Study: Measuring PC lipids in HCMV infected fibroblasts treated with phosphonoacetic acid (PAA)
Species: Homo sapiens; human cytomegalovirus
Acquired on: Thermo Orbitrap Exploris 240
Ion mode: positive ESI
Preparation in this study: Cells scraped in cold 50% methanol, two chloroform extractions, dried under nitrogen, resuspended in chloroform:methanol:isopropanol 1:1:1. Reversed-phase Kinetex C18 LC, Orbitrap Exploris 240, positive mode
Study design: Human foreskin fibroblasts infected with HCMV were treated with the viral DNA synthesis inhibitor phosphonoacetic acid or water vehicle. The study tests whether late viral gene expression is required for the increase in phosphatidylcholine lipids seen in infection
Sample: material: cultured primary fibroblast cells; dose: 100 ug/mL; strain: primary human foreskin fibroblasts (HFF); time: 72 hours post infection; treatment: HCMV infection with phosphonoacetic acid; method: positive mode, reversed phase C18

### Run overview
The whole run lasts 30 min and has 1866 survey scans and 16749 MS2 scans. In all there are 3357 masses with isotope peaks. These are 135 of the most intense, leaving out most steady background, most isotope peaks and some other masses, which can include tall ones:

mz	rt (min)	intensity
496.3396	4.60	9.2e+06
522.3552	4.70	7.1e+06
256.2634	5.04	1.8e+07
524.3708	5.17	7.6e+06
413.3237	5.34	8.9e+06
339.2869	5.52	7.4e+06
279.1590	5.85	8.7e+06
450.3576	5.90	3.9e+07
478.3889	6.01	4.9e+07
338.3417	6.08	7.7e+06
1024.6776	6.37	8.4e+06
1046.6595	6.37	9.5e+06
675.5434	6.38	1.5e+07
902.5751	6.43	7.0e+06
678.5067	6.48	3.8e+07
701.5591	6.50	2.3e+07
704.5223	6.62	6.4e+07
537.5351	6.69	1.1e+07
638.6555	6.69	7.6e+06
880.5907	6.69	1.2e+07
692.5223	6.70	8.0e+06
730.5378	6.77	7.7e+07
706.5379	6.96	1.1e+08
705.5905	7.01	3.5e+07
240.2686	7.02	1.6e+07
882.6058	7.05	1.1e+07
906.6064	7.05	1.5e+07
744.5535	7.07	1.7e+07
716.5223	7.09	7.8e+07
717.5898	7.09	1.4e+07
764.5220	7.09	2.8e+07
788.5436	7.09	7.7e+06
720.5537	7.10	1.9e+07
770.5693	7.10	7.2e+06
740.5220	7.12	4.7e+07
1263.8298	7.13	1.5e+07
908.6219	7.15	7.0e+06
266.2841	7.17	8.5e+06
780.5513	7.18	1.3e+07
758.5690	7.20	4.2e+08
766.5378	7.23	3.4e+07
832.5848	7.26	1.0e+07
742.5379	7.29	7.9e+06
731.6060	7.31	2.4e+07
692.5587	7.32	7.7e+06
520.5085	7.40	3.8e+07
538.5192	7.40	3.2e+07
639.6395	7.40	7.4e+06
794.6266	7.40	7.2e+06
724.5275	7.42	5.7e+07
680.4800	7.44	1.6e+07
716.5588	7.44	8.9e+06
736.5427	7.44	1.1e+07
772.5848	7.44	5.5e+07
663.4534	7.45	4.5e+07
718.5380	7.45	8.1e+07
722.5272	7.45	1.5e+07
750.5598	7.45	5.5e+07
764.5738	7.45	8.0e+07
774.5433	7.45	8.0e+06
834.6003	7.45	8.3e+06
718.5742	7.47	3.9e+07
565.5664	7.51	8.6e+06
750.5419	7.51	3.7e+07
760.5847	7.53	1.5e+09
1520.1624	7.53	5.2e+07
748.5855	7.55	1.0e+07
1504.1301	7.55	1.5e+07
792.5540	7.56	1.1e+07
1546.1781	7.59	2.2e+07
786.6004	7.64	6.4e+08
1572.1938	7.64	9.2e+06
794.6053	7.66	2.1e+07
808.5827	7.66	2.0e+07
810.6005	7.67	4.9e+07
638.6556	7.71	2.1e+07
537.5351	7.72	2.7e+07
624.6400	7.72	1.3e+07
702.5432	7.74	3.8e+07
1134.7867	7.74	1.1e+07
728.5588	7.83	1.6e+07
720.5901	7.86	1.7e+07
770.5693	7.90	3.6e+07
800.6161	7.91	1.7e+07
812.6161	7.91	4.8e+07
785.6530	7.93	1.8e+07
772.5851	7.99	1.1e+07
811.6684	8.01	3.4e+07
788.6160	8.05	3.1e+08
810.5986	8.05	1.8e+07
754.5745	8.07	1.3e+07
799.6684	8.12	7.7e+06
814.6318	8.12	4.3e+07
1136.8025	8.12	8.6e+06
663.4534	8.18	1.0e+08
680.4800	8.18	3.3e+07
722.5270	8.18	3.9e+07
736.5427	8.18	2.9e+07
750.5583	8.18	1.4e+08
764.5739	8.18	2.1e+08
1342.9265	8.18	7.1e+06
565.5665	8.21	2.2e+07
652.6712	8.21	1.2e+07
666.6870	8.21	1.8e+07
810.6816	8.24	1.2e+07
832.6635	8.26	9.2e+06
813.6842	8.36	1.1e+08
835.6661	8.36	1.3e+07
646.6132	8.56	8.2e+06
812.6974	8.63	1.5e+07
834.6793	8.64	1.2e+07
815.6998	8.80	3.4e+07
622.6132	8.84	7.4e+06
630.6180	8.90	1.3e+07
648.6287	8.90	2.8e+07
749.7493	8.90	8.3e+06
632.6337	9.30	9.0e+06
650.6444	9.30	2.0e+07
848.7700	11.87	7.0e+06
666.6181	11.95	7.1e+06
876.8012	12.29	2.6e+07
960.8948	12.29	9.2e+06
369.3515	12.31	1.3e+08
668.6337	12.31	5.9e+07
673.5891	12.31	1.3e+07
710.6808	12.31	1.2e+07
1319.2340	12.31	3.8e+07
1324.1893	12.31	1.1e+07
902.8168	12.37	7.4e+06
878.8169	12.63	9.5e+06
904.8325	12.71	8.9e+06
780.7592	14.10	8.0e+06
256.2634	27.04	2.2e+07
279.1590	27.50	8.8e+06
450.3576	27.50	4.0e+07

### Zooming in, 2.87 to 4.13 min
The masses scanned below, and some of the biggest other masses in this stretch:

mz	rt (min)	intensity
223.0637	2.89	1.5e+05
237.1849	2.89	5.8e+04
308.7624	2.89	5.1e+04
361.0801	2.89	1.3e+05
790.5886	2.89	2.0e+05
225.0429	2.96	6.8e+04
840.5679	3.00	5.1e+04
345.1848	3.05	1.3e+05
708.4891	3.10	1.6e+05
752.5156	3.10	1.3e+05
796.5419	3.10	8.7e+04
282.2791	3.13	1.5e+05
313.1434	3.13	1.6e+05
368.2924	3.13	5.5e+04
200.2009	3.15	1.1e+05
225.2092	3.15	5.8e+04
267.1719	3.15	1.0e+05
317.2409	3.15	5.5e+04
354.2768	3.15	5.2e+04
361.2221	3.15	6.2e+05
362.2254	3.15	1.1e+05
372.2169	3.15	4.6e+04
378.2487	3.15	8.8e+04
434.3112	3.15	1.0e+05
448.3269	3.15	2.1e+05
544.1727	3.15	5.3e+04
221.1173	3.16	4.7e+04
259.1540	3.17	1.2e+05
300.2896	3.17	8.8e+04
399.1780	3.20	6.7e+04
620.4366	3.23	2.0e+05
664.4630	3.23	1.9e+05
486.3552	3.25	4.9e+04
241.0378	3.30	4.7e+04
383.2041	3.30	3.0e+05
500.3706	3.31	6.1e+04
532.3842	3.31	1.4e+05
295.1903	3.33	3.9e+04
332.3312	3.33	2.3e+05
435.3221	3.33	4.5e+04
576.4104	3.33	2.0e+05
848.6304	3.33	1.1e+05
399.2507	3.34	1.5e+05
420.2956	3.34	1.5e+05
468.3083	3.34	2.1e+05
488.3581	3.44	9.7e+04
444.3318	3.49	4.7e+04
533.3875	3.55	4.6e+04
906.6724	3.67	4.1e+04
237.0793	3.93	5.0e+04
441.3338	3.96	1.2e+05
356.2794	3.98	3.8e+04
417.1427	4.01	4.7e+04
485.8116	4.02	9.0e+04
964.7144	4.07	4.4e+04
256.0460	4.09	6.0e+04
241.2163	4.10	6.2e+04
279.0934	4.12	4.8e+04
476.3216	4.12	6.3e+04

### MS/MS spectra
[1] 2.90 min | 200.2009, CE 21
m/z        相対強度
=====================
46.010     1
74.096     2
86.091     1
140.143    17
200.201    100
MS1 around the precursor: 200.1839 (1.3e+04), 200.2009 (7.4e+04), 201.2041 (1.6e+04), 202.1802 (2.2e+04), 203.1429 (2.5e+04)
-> Composition C12H26NO+; not identified further. (p = 0.98)

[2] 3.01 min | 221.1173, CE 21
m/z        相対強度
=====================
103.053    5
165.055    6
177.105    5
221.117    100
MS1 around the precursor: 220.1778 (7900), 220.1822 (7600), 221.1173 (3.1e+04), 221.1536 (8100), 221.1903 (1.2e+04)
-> Composition C13H17O3+; not identified further. This scan alone may not settle the call.

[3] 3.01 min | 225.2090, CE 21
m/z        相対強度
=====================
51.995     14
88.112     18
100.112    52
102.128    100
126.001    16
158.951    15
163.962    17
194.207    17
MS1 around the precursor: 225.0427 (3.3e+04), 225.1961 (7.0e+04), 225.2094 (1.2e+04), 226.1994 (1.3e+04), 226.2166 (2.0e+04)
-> No confident match or formula. The spectrum may be mixed.

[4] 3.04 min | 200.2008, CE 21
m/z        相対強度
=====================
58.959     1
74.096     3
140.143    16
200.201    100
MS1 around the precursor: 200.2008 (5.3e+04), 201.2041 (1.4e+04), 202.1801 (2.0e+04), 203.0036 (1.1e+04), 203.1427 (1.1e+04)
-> Fragment formulas: 140.143 C9H18N+, 74.096 C4H12N+. Likely formula C12H25NO ([M+H]+, ion C12H26NO+). (p = 0.73)

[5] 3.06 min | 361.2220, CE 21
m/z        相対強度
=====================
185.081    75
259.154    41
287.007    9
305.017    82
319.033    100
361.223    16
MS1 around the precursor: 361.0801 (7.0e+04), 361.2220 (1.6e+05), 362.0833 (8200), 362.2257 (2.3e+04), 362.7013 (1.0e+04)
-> Fragments: 259.154 C13H23O5+, 185.081 C9H13O4+. Tentative composition C18H33O7+.

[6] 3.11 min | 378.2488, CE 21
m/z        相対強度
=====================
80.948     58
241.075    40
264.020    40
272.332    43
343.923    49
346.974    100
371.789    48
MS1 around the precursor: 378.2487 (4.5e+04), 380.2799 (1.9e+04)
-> Tentative composition C18H36NO7+. Another ion of the same compound would help confirm this. Some main peaks are unassigned, so the spectrum may be mixed.

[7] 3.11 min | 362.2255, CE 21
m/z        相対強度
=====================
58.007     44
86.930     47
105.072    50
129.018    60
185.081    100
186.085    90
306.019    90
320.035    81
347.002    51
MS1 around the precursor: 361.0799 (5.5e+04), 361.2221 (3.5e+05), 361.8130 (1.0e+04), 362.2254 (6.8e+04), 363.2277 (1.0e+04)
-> Composition C18H33O7+; not identified further. The selected precursor is its M+1 isotope peak.

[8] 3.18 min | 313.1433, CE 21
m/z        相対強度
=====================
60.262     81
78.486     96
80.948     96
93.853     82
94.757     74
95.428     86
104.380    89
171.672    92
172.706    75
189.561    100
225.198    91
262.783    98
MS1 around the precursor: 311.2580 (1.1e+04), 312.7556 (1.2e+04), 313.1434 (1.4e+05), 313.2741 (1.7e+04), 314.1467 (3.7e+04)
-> Tentative composition C19H21O4+. This scan alone may not settle the call. Some main peaks are unassigned, so the spectrum may be mixed.

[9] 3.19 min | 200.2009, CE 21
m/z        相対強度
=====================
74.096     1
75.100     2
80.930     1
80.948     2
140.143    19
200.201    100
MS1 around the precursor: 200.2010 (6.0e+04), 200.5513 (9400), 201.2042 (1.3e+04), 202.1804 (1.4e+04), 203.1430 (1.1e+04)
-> Peaks explained: 140.143 C9H18N+, 74.096 C4H12N+. Likely formula C12H25NO ([M+H]+, ion C12H26NO+). (p = 0.81)

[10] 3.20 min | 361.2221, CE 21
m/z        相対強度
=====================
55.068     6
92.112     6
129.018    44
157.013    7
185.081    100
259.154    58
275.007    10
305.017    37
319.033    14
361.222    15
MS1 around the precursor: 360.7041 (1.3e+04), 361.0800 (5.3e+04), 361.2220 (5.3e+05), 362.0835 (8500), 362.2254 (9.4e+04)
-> Fragments: 259.154 C13H23O5+, 185.081 C9H13O4+, 157.013 C6H5O5+, 129.018 C5H5O4+. [M+H]+ of C18H32O7: Tributyl citrate, CCCCOC(=O)CC(O)(CC(=O)OCCCC)C(=O)OCCCC, or an isomer much like it. (p = 0.92).
Candidates for C18H32O7 [M+H]+, with the chance of each:
- Tributyl citrate, CCCCOC(=O)CC(O)(CC(=O)OCCCC)C(=O)OCCCC, p=48%
- tris(2-methylpropyl) 2-hydroxypropane-1,2,3-tricarboxylate, CC(C)COC(=O)CC(O)(CC(=O)OCC(C)C)C(=O)OCC(C)C, p=14%
- dibutyl 2-(1-butylperoxyethenyl)-2-hydroxybutanedioate, C=C(OOCCCC)C(O)(CC(=O)OCCCC)C(=O)OCCCC, p=5%
- tributyl 1-hydroxypropane-1,2,3-tricarboxylate, CCCCOC(=O)CC(C(=O)OCCCC)C(O)C(=O)OCCCC, p=4%
- CCCCOC(=O)CC(O)(CC(=O)OCC(C)C)C(=O)OCCCC, p=3%
- none of these, p=26%

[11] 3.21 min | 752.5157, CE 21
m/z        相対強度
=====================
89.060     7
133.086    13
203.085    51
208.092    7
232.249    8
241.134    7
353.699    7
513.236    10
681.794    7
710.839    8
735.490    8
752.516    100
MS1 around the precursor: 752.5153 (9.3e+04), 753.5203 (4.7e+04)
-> Tentative composition C38H74NO13+. This scan alone may not settle the call. (p = 0.70)

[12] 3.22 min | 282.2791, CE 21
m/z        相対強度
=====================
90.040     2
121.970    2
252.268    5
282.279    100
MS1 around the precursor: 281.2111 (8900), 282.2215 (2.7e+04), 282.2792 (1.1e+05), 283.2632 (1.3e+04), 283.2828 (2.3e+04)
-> Composition C18H36NO+; not identified further.

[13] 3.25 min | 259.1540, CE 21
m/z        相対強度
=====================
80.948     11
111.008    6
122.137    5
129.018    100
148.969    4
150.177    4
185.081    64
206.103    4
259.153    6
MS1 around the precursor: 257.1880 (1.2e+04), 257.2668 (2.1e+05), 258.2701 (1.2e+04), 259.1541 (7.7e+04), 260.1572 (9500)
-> Comes out with scan 10, which has this ion among its fragments, so it may be a piece formed before the scan. Without that clue: Fragment formulas: 185.081 C9H13O4+, 129.018 C5H5O4+, 111.008 C5H3O3+. Tentative composition C13H23O5+. Possibly formed in the source. (p = 0.54)

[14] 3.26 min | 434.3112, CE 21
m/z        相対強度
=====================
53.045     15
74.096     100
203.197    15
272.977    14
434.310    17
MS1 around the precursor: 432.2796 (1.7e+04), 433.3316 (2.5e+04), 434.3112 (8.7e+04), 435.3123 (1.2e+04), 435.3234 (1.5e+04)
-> Tentative composition C22H44NO7+. (p = 0.54).
Candidates for C22H40O7 [M+NH4]+, with the chance of each:
- Agaric Acid, CCCCCCCCCCCCCCCCC(C(=O)O)C(O)(CC(=O)O)C(=O)O, p=11%
- none of these, p=89%

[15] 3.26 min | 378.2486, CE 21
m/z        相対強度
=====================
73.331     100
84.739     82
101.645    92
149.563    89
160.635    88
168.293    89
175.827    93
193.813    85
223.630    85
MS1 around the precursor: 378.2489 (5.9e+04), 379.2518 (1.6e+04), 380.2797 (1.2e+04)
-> Tentative composition C18H36NO7+. Another ion of the same compound would help confirm this. Some main peaks are unassigned, so the spectrum may be mixed.

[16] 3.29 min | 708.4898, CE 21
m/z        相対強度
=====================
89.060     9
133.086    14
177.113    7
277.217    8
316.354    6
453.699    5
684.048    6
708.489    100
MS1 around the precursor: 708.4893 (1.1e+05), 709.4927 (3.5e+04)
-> Likely formula C36H66O12 ([M+NH4]+, ion C36H70NO12+). This scan alone may not settle the call. (p = 0.90).
Candidates for C36H66O12 [M+NH4]+, with the chance of each:
- CCCCCCCCc1ccc(OCCOCCOCCOCCOCCOCCOCCOCCOCCOCCOCCO)cc1, p=34%
- Octoxynol-11, CC(C)(C)CC(C)(C)c1ccc(OCCOCCOCCOCCOCCOCCOCCOCCOCCOCCOCCO)cc1, p=29%
- none of these, p=37%

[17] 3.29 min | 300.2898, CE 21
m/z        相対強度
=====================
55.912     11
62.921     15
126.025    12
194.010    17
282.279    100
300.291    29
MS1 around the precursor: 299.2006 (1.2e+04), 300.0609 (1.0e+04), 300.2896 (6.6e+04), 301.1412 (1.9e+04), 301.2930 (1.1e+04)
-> Likely formula C18H37NO2 ([M+H]+, ion C18H38NO2+). (p = 0.78)

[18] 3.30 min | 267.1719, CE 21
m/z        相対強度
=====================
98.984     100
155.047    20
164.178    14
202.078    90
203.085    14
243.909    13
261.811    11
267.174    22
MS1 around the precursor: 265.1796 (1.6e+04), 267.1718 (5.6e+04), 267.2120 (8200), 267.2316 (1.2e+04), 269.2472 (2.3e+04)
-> Composition C12H28O4P+; not identified further. This scan alone may not settle the call.

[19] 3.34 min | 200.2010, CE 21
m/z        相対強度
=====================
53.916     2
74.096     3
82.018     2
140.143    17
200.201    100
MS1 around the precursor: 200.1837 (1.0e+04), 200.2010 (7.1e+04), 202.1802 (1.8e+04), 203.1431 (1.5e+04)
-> Peaks explained: 140.143 C9H18N+, 74.096 C4H12N+. Likely formula C12H25NO ([M+H]+, ion C12H26NO+). (p = 0.83)

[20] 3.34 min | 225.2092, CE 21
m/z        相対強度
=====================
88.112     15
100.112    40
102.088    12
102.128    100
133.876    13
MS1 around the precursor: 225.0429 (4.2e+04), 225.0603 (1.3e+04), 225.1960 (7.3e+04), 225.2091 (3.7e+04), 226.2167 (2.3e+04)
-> No confident match or formula. The spectrum may be mixed.

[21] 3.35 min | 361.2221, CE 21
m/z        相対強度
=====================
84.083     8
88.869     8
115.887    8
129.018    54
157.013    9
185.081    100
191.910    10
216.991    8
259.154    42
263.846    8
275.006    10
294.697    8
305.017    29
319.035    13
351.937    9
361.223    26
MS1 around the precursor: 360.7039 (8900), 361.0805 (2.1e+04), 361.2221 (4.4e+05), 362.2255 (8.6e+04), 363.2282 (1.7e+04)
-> Fragment formulas: 259.154 C13H23O5+, 185.081 C9H13O4+, 157.013 C6H5O5+, 129.018 C5H5O4+. [M+H]+ of C18H32O7; probably Tributyl citrate, CCCCOC(=O)CC(O)(CC(=O)OCCCC)C(=O)OCCCC or a near isomer. (p = 0.89).
Candidates for C18H32O7 [M+H]+, with the chance of each:
- Tributyl citrate, CCCCOC(=O)CC(O)(CC(=O)OCCCC)C(=O)OCCCC, p=46%
- tris(2-methylpropyl) 2-hydroxypropane-1,2,3-tricarboxylate, CC(C)COC(=O)CC(O)(CC(=O)OCC(C)C)C(=O)OCC(C)C, p=14%
- dibutyl 2-(1-butylperoxyethenyl)-2-hydroxybutanedioate, C=C(OOCCCC)C(O)(CC(=O)OCCCC)C(=O)OCCCC, p=5%
- tributyl 1-hydroxypropane-1,2,3-tricarboxylate, CCCCOC(=O)CC(C(=O)OCCCC)C(O)C(=O)OCCCC, p=4%
- CCCCOC(=O)CC(O)(CC(=O)OCC(C)C)C(=O)OCCCC, p=3%
- none of these, p=28%

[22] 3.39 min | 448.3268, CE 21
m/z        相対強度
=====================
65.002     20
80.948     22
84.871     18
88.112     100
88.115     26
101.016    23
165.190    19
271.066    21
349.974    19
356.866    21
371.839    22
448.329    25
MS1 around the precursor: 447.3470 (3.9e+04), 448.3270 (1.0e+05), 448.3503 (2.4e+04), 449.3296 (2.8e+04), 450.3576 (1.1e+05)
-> Ranked ion formulas (unconfirmed): C23H46NO7+ 0.19.

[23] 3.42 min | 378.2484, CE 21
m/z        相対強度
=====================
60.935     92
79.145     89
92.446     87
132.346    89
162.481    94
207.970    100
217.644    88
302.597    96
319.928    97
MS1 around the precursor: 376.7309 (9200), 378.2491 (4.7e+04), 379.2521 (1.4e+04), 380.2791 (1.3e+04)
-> Composition C18H36NO7+; not identified further. Another ion of the same compound would help confirm this. Some main peaks are unassigned, so the spectrum may be mixed.

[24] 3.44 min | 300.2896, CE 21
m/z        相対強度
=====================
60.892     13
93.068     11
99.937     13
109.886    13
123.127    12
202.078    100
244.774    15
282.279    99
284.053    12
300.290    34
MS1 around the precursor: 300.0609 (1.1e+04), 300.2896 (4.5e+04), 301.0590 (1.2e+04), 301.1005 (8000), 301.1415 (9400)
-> Likely formula C18H37NO2 ([M+H]+, ion C18H38NO2+). Some main peaks are unassigned, so the spectrum may be mixed.

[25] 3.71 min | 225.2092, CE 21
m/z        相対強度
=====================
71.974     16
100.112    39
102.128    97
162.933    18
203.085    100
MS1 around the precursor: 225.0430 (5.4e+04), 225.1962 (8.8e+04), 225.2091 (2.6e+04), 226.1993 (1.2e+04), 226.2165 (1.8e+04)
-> Unassigned. The spectrum may be mixed.

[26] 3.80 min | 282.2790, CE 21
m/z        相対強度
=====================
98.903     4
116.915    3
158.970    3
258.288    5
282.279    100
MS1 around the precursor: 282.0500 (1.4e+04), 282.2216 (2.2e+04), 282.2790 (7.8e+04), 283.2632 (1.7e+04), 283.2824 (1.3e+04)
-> Tentative composition C18H36NO+.

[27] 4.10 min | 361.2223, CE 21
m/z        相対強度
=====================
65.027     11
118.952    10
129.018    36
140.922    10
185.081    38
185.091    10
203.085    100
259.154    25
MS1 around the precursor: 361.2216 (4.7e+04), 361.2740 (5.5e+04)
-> Composition C18H33O7+; not identified further. This scan alone may not settle the call. The spectrum may be mixed.

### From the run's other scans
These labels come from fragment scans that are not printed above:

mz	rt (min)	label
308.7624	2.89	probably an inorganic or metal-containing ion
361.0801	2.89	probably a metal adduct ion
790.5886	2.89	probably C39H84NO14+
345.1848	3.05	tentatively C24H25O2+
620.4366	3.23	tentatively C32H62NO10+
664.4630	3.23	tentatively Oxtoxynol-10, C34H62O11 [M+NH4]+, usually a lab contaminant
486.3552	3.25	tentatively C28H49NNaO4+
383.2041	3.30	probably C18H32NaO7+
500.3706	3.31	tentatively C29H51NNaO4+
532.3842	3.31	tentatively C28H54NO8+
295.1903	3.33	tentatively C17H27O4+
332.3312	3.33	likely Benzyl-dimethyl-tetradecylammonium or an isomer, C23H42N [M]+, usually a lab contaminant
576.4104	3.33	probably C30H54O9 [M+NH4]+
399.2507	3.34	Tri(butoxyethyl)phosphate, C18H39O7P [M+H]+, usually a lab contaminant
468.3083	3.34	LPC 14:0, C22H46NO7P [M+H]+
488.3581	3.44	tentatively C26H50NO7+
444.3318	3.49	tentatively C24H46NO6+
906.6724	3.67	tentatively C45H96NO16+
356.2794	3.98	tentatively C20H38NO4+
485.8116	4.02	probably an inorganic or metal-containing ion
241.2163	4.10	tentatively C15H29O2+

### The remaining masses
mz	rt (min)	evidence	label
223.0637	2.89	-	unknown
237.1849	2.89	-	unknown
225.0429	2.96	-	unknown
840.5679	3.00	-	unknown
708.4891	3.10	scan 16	probably C36H66O12 [M+NH4]+
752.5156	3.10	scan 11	tentatively C38H74NO13+
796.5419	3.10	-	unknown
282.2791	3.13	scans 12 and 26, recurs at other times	probably C18H36NO+ (perhaps background, or a peak's tail)
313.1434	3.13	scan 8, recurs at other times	tentatively C19H21O4+ (the spectrum may be mixed) (perhaps background, or a peak's tail)
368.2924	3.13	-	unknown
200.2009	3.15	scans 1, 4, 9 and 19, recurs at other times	probably C12H25NO [M+H]+ (perhaps background, or a peak's tail)
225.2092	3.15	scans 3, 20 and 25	unknown
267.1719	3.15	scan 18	probably C12H28O4P+
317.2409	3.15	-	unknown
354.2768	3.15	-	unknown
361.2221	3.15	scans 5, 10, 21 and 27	Tributyl citrate or an isomer, C18H32O7 [M+H]+, usually a lab contaminant
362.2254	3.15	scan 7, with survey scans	probably an isotope peak of 361.2221
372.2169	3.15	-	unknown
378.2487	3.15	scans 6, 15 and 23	tentatively C18H36NO7+ (the spectrum may be mixed)
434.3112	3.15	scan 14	tentatively C22H44NO7+
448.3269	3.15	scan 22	unknown
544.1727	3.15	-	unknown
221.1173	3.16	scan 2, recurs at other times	probably C13H17O3+ (perhaps background, or a peak's tail)
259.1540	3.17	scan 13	tentatively C13H23O5+
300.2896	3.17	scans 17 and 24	probably C18H37NO2 [M+H]+
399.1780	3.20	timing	probably [M+K]+ of the molecule that gives 361.2221 (Tributyl citrate or an isomer), usually a lab contaminant
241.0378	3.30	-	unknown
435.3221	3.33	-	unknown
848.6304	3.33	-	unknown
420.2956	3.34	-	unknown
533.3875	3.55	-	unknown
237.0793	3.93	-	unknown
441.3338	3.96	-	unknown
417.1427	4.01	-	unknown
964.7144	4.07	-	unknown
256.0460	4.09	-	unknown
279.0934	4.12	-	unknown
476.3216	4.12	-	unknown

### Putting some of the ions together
- At 3.15 min, 2 masses probably come from one molecule, Tributyl citrate or an isomer (C18H32O7), usually a lab contaminant: 361.2221 [M+H]+ and 399.1780 [M+K]+.